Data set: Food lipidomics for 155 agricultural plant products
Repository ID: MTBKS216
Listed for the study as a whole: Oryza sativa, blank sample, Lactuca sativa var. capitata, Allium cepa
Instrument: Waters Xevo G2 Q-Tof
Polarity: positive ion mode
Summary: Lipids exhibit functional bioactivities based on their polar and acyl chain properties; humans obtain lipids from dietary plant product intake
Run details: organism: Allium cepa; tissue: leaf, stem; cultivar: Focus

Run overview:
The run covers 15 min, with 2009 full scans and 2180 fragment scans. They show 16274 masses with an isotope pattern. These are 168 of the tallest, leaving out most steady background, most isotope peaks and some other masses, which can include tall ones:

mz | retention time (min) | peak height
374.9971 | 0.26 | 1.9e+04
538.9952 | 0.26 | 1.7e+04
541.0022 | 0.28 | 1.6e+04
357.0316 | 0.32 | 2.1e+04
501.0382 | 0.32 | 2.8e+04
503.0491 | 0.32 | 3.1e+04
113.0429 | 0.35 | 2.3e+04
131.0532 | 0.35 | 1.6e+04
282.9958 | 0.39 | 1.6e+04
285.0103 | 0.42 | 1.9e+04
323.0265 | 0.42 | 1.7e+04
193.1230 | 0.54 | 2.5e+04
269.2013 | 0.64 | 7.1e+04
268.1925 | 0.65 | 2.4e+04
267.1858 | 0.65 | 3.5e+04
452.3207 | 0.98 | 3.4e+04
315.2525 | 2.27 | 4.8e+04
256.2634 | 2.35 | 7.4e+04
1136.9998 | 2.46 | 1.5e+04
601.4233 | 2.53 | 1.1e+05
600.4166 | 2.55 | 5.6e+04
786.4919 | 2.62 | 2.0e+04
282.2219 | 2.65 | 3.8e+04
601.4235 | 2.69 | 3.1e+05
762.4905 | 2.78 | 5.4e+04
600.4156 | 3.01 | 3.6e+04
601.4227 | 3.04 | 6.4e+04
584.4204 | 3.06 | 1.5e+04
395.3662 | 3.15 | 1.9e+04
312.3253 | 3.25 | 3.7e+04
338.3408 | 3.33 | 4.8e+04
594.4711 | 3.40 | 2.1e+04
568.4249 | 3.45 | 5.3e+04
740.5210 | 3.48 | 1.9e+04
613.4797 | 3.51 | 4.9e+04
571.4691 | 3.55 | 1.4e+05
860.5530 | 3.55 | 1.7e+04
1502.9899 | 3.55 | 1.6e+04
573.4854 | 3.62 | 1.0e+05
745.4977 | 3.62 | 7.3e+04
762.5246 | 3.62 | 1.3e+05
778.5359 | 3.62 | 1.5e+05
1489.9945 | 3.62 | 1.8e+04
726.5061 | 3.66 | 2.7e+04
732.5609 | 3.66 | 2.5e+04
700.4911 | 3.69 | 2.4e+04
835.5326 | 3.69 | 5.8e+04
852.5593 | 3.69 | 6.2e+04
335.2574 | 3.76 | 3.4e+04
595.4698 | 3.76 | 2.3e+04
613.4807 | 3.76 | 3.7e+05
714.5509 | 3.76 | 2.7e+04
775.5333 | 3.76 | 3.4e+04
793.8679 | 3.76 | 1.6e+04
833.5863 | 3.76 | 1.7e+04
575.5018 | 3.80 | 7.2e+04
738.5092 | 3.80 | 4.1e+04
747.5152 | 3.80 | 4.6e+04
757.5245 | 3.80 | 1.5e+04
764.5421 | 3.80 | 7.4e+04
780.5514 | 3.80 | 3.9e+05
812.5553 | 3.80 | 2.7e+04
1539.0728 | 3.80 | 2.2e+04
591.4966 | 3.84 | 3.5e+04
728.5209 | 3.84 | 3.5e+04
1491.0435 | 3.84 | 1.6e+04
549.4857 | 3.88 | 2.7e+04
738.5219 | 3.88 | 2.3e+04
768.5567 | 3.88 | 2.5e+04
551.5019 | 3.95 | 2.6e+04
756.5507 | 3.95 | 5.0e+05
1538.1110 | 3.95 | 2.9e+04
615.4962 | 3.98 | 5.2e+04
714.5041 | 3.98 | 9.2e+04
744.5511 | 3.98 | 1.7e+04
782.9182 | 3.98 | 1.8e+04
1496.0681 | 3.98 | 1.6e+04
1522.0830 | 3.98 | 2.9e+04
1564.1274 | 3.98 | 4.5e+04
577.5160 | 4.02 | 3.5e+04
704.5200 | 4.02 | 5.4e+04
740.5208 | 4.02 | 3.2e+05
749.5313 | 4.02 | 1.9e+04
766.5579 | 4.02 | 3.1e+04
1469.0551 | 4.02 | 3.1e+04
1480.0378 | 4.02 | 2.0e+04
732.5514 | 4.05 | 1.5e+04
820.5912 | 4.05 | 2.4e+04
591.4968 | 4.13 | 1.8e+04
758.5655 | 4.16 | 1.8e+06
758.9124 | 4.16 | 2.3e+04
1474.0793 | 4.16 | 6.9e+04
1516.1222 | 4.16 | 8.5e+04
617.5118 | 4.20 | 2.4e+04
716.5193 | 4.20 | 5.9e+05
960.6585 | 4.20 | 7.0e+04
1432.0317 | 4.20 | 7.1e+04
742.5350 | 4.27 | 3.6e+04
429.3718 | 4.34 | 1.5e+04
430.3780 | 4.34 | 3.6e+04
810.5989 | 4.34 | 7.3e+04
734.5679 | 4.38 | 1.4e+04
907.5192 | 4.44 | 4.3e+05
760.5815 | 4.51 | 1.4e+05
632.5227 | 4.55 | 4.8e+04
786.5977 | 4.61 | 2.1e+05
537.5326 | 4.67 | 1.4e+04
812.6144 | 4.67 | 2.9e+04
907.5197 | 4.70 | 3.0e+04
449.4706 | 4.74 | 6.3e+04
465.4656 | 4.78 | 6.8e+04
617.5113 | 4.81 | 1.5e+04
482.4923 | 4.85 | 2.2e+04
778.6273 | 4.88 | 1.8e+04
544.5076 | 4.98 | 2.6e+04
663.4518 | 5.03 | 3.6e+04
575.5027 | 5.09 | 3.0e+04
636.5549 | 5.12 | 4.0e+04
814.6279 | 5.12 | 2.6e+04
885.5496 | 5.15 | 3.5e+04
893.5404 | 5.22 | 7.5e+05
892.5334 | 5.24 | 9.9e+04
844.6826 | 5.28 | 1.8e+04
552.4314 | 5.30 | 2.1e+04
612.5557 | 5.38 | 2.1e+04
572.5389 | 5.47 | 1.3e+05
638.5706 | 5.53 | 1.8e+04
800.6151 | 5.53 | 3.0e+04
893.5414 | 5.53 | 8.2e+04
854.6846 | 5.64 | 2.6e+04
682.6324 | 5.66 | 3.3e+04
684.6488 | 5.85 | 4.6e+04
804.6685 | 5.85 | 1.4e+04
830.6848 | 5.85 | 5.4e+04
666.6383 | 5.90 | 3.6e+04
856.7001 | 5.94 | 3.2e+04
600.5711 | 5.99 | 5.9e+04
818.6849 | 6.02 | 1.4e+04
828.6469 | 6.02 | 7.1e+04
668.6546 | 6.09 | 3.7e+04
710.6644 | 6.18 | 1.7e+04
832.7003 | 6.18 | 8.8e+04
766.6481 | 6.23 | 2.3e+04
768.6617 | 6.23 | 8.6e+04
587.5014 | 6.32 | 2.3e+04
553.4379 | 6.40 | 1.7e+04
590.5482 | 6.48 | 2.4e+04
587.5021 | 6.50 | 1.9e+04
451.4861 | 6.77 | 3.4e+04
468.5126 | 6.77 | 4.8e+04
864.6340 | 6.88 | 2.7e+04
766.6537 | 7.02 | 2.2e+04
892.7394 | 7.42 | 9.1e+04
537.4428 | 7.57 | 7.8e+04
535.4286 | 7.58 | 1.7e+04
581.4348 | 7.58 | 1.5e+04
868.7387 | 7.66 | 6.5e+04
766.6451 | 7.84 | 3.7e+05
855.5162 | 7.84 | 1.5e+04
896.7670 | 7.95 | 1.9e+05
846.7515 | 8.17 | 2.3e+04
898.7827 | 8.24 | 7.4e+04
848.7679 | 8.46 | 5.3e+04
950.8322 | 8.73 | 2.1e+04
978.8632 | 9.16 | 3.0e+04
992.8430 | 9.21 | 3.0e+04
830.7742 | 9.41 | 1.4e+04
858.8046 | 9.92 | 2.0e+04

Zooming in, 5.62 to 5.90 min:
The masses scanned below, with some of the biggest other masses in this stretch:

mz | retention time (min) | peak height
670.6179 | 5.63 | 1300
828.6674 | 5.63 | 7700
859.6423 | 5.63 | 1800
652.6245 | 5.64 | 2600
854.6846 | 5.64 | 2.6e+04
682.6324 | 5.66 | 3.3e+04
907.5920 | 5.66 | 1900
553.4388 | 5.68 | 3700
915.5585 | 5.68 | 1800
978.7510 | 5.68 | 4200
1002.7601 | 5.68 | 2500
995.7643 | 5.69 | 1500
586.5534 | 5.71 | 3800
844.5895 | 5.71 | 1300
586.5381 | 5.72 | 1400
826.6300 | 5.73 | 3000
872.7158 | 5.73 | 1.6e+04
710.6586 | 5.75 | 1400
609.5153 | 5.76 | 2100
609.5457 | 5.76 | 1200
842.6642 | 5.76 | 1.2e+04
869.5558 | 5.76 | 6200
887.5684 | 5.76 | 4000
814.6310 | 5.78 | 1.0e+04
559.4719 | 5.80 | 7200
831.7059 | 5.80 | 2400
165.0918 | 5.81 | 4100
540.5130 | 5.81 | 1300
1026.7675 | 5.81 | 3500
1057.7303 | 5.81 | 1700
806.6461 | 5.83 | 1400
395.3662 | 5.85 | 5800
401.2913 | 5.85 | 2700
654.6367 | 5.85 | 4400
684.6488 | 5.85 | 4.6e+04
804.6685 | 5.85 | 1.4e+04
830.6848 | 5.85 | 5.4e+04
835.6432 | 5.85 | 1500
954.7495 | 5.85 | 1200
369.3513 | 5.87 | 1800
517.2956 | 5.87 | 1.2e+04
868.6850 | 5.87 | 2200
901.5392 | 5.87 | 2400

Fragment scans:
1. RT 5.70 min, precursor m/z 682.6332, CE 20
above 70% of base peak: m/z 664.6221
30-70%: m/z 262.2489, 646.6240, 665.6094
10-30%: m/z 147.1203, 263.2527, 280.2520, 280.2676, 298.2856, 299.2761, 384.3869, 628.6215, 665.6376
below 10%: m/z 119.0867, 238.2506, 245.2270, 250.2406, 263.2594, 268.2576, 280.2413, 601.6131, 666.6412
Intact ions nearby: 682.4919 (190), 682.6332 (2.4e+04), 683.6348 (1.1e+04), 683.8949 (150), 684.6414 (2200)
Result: The ion is C42H84NO5+.

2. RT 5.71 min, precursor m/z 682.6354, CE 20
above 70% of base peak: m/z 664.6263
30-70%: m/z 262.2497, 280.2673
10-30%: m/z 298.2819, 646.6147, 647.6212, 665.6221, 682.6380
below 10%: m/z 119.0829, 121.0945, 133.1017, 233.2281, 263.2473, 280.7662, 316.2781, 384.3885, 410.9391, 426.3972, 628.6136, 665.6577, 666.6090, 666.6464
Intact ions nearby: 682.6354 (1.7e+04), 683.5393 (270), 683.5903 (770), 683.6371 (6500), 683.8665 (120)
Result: The ion is C42H84NO5+. A better scan would help confirm this.

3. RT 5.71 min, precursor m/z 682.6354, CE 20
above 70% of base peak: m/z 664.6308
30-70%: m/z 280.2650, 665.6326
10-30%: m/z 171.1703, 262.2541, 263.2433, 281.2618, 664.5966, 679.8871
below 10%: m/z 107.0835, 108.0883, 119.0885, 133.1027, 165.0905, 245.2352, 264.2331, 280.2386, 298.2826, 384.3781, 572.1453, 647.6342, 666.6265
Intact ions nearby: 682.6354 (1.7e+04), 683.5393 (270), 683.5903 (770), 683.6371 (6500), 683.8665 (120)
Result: Ion formula probably C42H84NO5+.

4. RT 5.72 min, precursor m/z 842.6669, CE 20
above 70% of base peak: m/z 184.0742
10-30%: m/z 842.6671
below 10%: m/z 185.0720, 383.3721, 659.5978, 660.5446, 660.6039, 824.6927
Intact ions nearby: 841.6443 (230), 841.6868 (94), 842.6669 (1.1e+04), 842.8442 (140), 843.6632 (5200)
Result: C48H93NO8P+; most likely C48H92NO8P as [M+H]+. No structure assigned. Estimated probability 0.86. Likely class: Glycerophospholipids. A better scan would help confirm this.
Peak assignments:
- 842.6671 = C48H93NO8P+ precursor
- 659.5978 = C43H79O4+ (loss of C5H14NO4P)
- 184.0742 = C5H15NO4P+

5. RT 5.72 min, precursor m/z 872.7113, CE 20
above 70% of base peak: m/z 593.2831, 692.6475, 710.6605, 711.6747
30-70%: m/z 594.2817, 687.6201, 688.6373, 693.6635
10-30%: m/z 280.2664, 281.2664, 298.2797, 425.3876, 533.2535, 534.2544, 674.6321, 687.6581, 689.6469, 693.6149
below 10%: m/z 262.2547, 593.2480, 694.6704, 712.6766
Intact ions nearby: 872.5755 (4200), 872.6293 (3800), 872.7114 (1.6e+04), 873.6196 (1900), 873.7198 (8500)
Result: C50H98NO10+; most likely C50H97NO10 as [M+H]+. No structure assigned. Estimated probability 0.90. Likely class: Sphingolipids. A better scan would help confirm this.
Peak assignments:
- 710.6605 = C44H88NO5+ (loss of C6H10O5)
- 694.6704 = C44H88NO4+ (loss of C6H10O6)
- 693.6149 = C47H81O3+
- 692.6475 = C48H84O2+•
- 689.6469 = C45H85O4+ (loss of C5H13NO6)
- 688.6373 = C45H84O4+•
- 674.6321 = C40H84NO6+ (loss of C10H14O4)
- 262.2547 = C18H32N+

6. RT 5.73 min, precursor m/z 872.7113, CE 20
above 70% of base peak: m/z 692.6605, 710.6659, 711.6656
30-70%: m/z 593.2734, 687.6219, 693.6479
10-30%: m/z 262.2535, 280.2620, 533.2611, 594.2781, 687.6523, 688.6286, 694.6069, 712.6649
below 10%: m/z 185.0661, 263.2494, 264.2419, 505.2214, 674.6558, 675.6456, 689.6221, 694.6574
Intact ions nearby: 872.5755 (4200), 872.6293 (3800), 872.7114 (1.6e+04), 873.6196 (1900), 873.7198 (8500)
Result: C50H98NO10+; most likely C50H97NO10 as [M+H]+. No structure assigned. Estimated probability 0.90. Likely class: Sphingolipids. A better scan would help confirm this.
Peak assignments:
- 712.6649 = C47H86NO3+
- 711.6656 = C48H87O3+
- 710.6659 = C44H88NO5+ (loss of C6H10O5)
- 692.6605 = C44H86NO4+ (loss of C6H12O6)
- 687.6523 = C42H87O6+ (loss of C8H11NO4)
- 675.6456 = C48H83O+
- 280.2620 = C18H34NO+
- 262.2535 = C18H32N+
- 185.0661 = C5H13O7+

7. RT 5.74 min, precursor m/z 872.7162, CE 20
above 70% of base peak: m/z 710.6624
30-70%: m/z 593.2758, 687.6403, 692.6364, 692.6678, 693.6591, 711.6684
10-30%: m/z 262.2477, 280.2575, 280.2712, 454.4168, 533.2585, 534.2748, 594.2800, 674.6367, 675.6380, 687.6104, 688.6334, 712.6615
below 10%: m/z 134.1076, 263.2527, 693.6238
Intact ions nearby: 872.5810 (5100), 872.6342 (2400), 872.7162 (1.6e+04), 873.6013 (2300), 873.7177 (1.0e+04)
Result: C50H98NO10+; most likely C50H97NO10 as [M+H]+. No structure assigned. Estimated probability 0.75.
Peak assignments:
- 712.6615 = C47H86NO3+
- 711.6684 = C48H87O3+
- 710.6624 = C44H88NO5+ (loss of C6H10O5)
- 693.6591 = C48H85O2+
- 692.6364 = C47H82NO2+
- 688.6334 = C45H84O4+•
- 687.6104 = C41H83O7+ (loss of C9H15NO3)
- 674.6367 = C48H82O+•
- 454.4168 = C32H54O+•

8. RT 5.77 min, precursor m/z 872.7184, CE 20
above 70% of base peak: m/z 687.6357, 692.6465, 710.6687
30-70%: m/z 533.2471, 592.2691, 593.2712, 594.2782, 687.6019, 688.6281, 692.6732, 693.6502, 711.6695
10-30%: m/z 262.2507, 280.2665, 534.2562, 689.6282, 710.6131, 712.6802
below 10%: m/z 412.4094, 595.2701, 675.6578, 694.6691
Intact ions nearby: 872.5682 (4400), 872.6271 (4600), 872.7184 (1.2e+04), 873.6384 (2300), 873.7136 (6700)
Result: C50H98NO10+; most likely C50H97NO10 as [M+H]+. No structure assigned. A better scan would help confirm this. Estimated probability 0.90.
Peak assignments:
- 712.6802 = C44H90NO5+ (loss of C6H8O5)
- 711.6695 = C48H87O3+
- 710.6687 = C44H88NO5+ (loss of C6H10O5)
- 694.6691 = C44H88NO4+ (loss of C6H10O6)
- 693.6502 = C48H85O2+
- 692.6732 = C48H86NO+
- 692.6465 = C48H84O2+•
- 689.6282 = C41H85O7+ (loss of C9H13NO3)

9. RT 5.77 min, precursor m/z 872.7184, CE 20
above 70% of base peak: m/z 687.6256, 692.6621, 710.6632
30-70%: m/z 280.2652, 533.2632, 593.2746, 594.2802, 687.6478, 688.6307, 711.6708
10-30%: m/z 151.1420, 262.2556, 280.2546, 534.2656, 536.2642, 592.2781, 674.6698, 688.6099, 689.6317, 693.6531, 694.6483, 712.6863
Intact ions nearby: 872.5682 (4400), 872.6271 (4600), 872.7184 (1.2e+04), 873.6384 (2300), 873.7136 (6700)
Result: C50H98NO10+; most likely C50H97NO10 as [M+H]+. No structure assigned.

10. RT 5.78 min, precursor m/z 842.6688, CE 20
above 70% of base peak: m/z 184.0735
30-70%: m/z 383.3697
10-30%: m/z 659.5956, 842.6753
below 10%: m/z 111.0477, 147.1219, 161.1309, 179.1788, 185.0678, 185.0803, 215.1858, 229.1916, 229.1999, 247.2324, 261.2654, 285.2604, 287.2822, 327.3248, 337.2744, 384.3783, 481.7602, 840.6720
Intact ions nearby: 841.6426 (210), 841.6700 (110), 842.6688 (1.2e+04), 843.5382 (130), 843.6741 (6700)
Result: C48H93NO8P+; most likely C48H92NO8P as [M+H]+. No structure assigned. Estimated probability 0.83.
Peak assignments:
- 659.5956 = C43H79O4+ (loss of C5H14NO4P)
- 383.3697 = C28H47+
- 185.0803 = C9H13O4+
- 184.0735 = C5H15NO4P+

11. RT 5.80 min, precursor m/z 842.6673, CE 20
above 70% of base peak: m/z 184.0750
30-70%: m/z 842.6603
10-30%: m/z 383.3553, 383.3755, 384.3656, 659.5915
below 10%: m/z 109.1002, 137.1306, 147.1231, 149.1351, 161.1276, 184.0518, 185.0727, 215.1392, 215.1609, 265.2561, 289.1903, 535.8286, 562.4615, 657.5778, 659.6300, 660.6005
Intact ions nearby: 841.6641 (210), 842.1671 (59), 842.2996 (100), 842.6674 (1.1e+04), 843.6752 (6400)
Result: C48H93NO8P+; most likely C48H92NO8P as [M+H]+. No structure assigned. A better scan would help confirm this. Estimated probability 0.92.
Peak assignments:
- 842.6603 = C48H93NO8P+ precursor
- 383.3553 = C27H45N+•
- 184.0750 = C12H10NO+

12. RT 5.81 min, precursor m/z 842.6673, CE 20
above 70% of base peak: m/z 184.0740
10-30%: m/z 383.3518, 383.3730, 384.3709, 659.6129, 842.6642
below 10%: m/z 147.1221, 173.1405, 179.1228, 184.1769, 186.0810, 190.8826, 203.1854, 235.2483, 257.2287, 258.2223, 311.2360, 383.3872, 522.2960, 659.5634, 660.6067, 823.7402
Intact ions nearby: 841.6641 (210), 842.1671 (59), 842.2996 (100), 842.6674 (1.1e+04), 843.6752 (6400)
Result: C48H93NO8P+; most likely C48H92NO8P as [M+H]+. No structure assigned. A better scan would help confirm this. Estimated probability 0.85.
Peak assignments:
- 842.6642 = C48H93NO8P+ precursor
- 659.5634 = C42H75O5+
- 383.3872 = C25H51O2+
- 383.3518 = C24H47O3+
- 258.2223 = C18H28N+
- 184.0740 = C5H15NO4P+

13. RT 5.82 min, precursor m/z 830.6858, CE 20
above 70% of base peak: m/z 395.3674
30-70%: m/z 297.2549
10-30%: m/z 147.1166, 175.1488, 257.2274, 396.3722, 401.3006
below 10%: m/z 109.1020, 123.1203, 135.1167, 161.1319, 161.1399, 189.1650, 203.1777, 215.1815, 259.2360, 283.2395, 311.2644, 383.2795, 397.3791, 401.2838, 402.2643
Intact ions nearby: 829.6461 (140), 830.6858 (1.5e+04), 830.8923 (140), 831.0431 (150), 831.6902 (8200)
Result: [M+NH4]+ of C51H88O7; a weak lead is 16:0-Glc-Stigmasterol, CCCCCCCCCCCCCCCC(=O)OCC1OC(OC2CCC3(C)C(=CCC4C3CCC3(C)C(C(C)C=CC(CC)C(C)C)CCC43)C2)C(O)C(O)C1O or something close to it. Estimated probability 0.66.
Peak assignments:
- 402.2643 = C24H36NO4+
- 401.2838 = C29H37O+
- 395.3674 = C29H47+
- 383.2795 = C22H39O5+
- 257.2274 = C19H29+
- 189.1650 = C14H21+
- 175.1488 = C13H19+
- 161.1319 = C12H17+
- 147.1166 = C11H15+
- 135.1167 = C10H15+
- 109.1020 = C8H13+

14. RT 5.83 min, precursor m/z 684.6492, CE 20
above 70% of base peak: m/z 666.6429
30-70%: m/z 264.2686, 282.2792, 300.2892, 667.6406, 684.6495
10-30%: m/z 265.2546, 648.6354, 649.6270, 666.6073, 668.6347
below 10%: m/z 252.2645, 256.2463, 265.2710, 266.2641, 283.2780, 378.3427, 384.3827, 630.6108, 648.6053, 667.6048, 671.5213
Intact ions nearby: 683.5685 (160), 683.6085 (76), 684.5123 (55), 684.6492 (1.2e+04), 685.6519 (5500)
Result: A weak lead: Cer 42:0;O4, C42H85NO5, [M+H]+. A better scan would help confirm this. Estimated probability 0.69.
Peak assignments:
- 684.6495 = C42H86NO5+ precursor
- 666.6429 = C42H84NO4+ (loss of H2O)
- 384.3827 = C24H50NO2+
- 300.2892 = C18H38NO2+
- 282.2792 = C18H36NO+
- 265.2546 = C18H33O+
- 264.2686 = C18H34N+

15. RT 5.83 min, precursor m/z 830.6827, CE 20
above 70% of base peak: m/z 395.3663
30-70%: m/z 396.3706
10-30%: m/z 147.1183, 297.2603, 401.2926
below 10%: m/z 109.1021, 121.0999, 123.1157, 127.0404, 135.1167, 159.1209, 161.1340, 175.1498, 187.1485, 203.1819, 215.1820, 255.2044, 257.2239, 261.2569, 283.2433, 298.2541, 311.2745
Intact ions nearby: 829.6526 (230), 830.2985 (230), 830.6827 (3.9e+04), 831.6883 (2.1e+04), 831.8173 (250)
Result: The ion is C51H92NO7+. A better scan would help confirm this. Estimated probability 0.98.
Peak assignments:
- 395.3663 = C29H47+
- 311.2745 = C23H35+
- 298.2541 = C21H32N+
- 283.2433 = C21H31+
- 261.2569 = C19H33+
- 135.1167 = C10H15+
- 123.1157 = C9H15+
- 109.1021 = C8H13+

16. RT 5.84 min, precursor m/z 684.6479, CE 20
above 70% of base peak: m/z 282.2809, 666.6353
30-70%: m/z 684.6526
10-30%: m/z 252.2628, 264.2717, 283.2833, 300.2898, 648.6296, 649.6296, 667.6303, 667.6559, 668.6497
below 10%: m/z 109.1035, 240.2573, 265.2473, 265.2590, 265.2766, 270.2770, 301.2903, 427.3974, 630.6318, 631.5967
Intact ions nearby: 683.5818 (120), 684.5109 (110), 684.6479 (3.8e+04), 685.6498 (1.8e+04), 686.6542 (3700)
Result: A weak lead: Cer 42:0;O4, C42H85NO5, [M+H]+. A better scan would help confirm this. Estimated probability 0.69.
Peak assignments:
- 684.6526 = C42H86NO5+ precursor
- 666.6353 = C42H84NO4+ (loss of H2O)
- 648.6296 = C42H82NO3+ (loss of 2 H2O)
- 300.2898 = C18H38NO2+
- 282.2809 = C18H36NO+

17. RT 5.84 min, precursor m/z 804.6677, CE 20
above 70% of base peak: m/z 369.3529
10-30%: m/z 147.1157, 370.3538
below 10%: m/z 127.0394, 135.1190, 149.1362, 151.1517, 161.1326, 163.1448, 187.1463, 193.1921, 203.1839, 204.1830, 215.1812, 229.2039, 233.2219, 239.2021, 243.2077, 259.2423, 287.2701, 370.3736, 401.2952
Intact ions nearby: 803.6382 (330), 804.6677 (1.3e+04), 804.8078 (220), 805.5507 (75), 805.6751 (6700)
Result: C49H90NO7+; most likely C49H86O7 as [M+NH4]+. No structure assigned. Estimated probability 0.93.
Peak assignments:
- 369.3529 = C27H45+
- 259.2423 = C19H31+
- 147.1157 = C11H15+
Candidates for C49H86O7 [M+NH4]+, with the chance of each:
- CCCCCCCCCCCCCCCC(=O)OC1(C2CCC3(C)C(=CCC4C3CCC3(C)C(C(C)CCCC(C)C)CCC43)C2)OC(CO)C(O)C(O)C1O: 13%
- BBGL-I, CCCCCCCCCCCCCCCC(=O)OCC1OC(OC2CCC3(C)C(=CCC4C3CCC3(C)C(C(C)CCCC(C)C)CCC43)C2)C(O)C(O)C1O: 8%
- CCCCCCCCCCCCCCCC(=O)OC1C(OC2CCC3(C)C(=CCC4C3CCC3(C)C(C(C)CCCC(C)C)CCC43)C2)OC(CO)C(O)C1O: 4%
- something else: 75%

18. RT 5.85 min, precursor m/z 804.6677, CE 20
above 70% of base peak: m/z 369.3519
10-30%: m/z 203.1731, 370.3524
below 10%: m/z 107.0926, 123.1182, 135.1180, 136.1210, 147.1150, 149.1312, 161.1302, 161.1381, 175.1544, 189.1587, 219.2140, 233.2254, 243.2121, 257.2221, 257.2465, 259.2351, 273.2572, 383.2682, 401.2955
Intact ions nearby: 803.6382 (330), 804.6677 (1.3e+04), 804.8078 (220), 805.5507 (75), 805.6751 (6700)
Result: C49H90NO7+; most likely C49H86O7 as [M+NH4]+. No structure assigned. A better scan would help confirm this. Estimated probability 0.91.
Peak assignments:
- 369.3519 = C27H45+
- 135.1180 = C10H15+
Candidates for C49H86O7 [M+NH4]+, with the chance of each:
- CCCCCCCCCCCCCCCC(=O)OC1(C2CCC3(C)C(=CCC4C3CCC3(C)C(C(C)CCCC(C)C)CCC43)C2)OC(CO)C(O)C(O)C1O: 12%
- BBGL-I, CCCCCCCCCCCCCCCC(=O)OCC1OC(OC2CCC3(C)C(=CCC4C3CCC3(C)C(C(C)CCCC(C)C)CCC43)C2)C(O)C(O)C1O: 7%
- CCCCCCCCCCCCCCCC(=O)OC1C(OC2CCC3(C)C(=CCC4C3CCC3(C)C(C(C)CCCC(C)C)CCC43)C2)OC(CO)C(O)C1O: 3%
- something else: 78%

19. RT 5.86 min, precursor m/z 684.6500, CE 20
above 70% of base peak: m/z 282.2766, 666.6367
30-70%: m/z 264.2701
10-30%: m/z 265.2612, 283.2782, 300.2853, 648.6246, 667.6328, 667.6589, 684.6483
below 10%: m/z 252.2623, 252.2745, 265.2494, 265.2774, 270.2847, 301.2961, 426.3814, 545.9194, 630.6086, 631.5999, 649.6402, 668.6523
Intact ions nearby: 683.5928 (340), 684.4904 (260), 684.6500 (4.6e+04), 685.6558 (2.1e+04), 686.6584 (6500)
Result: The ion is C42H86NO5+. A better scan would help confirm this.

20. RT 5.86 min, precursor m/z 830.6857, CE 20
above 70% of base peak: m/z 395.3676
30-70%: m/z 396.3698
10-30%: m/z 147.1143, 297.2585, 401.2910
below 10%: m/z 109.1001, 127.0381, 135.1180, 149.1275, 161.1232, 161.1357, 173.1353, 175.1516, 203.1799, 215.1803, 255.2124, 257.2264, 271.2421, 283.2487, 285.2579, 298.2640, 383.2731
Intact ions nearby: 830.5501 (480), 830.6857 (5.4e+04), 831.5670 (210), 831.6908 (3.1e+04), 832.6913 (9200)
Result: [M+NH4]+ of C51H88O7; a weak lead is 16:0-Glc-Stigmasterol, CCCCCCCCCCCCCCCC(=O)OCC1OC(OC2CCC3(C)C(=CCC4C3CCC3(C)C(C(C)C=CC(CC)C(C)C)CCC43)C2)C(O)C(O)C1O or something close to it. Estimated probability 0.53.
Peak assignments:
- 401.2910 = C22H41O6+
- 395.3676 = C29H47+
- 297.2585 = C22H33+
- 271.2421 = C20H31+
- 257.2264 = C19H29+
- 255.2124 = C19H27+
- 203.1799 = C15H23+
- 135.1180 = C10H15+
- 127.0381 = C6H7O3+
- 109.1001 = C8H13+

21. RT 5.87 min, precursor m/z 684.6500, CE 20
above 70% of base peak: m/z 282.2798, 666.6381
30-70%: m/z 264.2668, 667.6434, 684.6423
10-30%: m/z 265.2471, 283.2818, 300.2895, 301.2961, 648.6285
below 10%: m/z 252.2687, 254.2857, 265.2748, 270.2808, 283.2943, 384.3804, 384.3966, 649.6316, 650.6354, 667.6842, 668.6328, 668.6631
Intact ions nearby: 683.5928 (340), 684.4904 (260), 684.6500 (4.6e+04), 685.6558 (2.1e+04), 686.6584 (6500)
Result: A weak lead: Cer 42:0;O4, C42H85NO5, [M+H]+. Estimated probability 0.52.
Peak assignments:
- 684.6423 = C42H86NO5+ precursor
- 666.6381 = C42H84NO4+ (loss of H2O)
- 648.6285 = C42H82NO3+ (loss of 2 H2O)
- 300.2895 = C18H38NO2+
- 282.2798 = C18H36NO+
- 270.2808 = C17H36NO+
- 264.2668 = C18H34N+
- 252.2687 = C17H34N+

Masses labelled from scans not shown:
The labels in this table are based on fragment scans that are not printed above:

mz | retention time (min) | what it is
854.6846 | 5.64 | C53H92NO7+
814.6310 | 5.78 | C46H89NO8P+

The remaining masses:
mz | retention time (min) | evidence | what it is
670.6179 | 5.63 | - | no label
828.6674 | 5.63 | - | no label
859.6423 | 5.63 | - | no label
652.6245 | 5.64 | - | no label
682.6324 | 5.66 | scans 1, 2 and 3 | probably C42H84NO5+
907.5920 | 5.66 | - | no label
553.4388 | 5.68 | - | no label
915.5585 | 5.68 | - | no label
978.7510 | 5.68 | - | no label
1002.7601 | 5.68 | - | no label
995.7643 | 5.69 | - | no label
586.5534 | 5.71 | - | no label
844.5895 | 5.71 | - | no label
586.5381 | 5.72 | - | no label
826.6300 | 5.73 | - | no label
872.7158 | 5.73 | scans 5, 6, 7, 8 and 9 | probably C50H97NO10 [M+H]+
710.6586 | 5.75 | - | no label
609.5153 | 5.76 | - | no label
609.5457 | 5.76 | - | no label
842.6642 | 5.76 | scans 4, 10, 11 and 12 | probably C48H92NO8P [M+H]+
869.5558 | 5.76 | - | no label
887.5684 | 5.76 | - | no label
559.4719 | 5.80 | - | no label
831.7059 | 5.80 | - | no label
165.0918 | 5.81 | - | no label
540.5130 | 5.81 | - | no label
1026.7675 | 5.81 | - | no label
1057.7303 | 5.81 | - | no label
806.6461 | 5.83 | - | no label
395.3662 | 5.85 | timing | probably an in-source fragment of the molecule that gives 830.6848 (tentatively 16:0-Glc-Stigmasterol or an isomer)
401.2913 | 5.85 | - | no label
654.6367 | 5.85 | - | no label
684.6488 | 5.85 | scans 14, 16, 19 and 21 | tentatively Cer 42:0;O4, C42H85NO5 [M+H]+
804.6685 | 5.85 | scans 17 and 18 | probably C49H86O7 [M+NH4]+
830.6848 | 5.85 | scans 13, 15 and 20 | tentatively 16:0-Glc-Stigmasterol or an isomer, C51H88O7 [M+NH4]+
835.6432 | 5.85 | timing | probably [M+Na]+ of the molecule that gives 830.6848 (tentatively 16:0-Glc-Stigmasterol or an isomer)
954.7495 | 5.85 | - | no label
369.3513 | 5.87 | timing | probably an in-source fragment of the molecule that gives 804.6685 (C49H86O7)
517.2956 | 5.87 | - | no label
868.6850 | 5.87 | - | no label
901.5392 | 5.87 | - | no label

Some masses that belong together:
- At 5.85 min, 3 masses probably come from one molecule, tentatively 16:0-Glc-Stigmasterol or an isomer (C51H88O7): 830.6848 [M+NH4]+, 835.6432 [M+Na]+ and 395.3662 fragment.
- At 5.85 min, 2 masses probably come from one molecule, C49H86O7: 804.6685 [M+NH4]+ and 369.3513 fragment.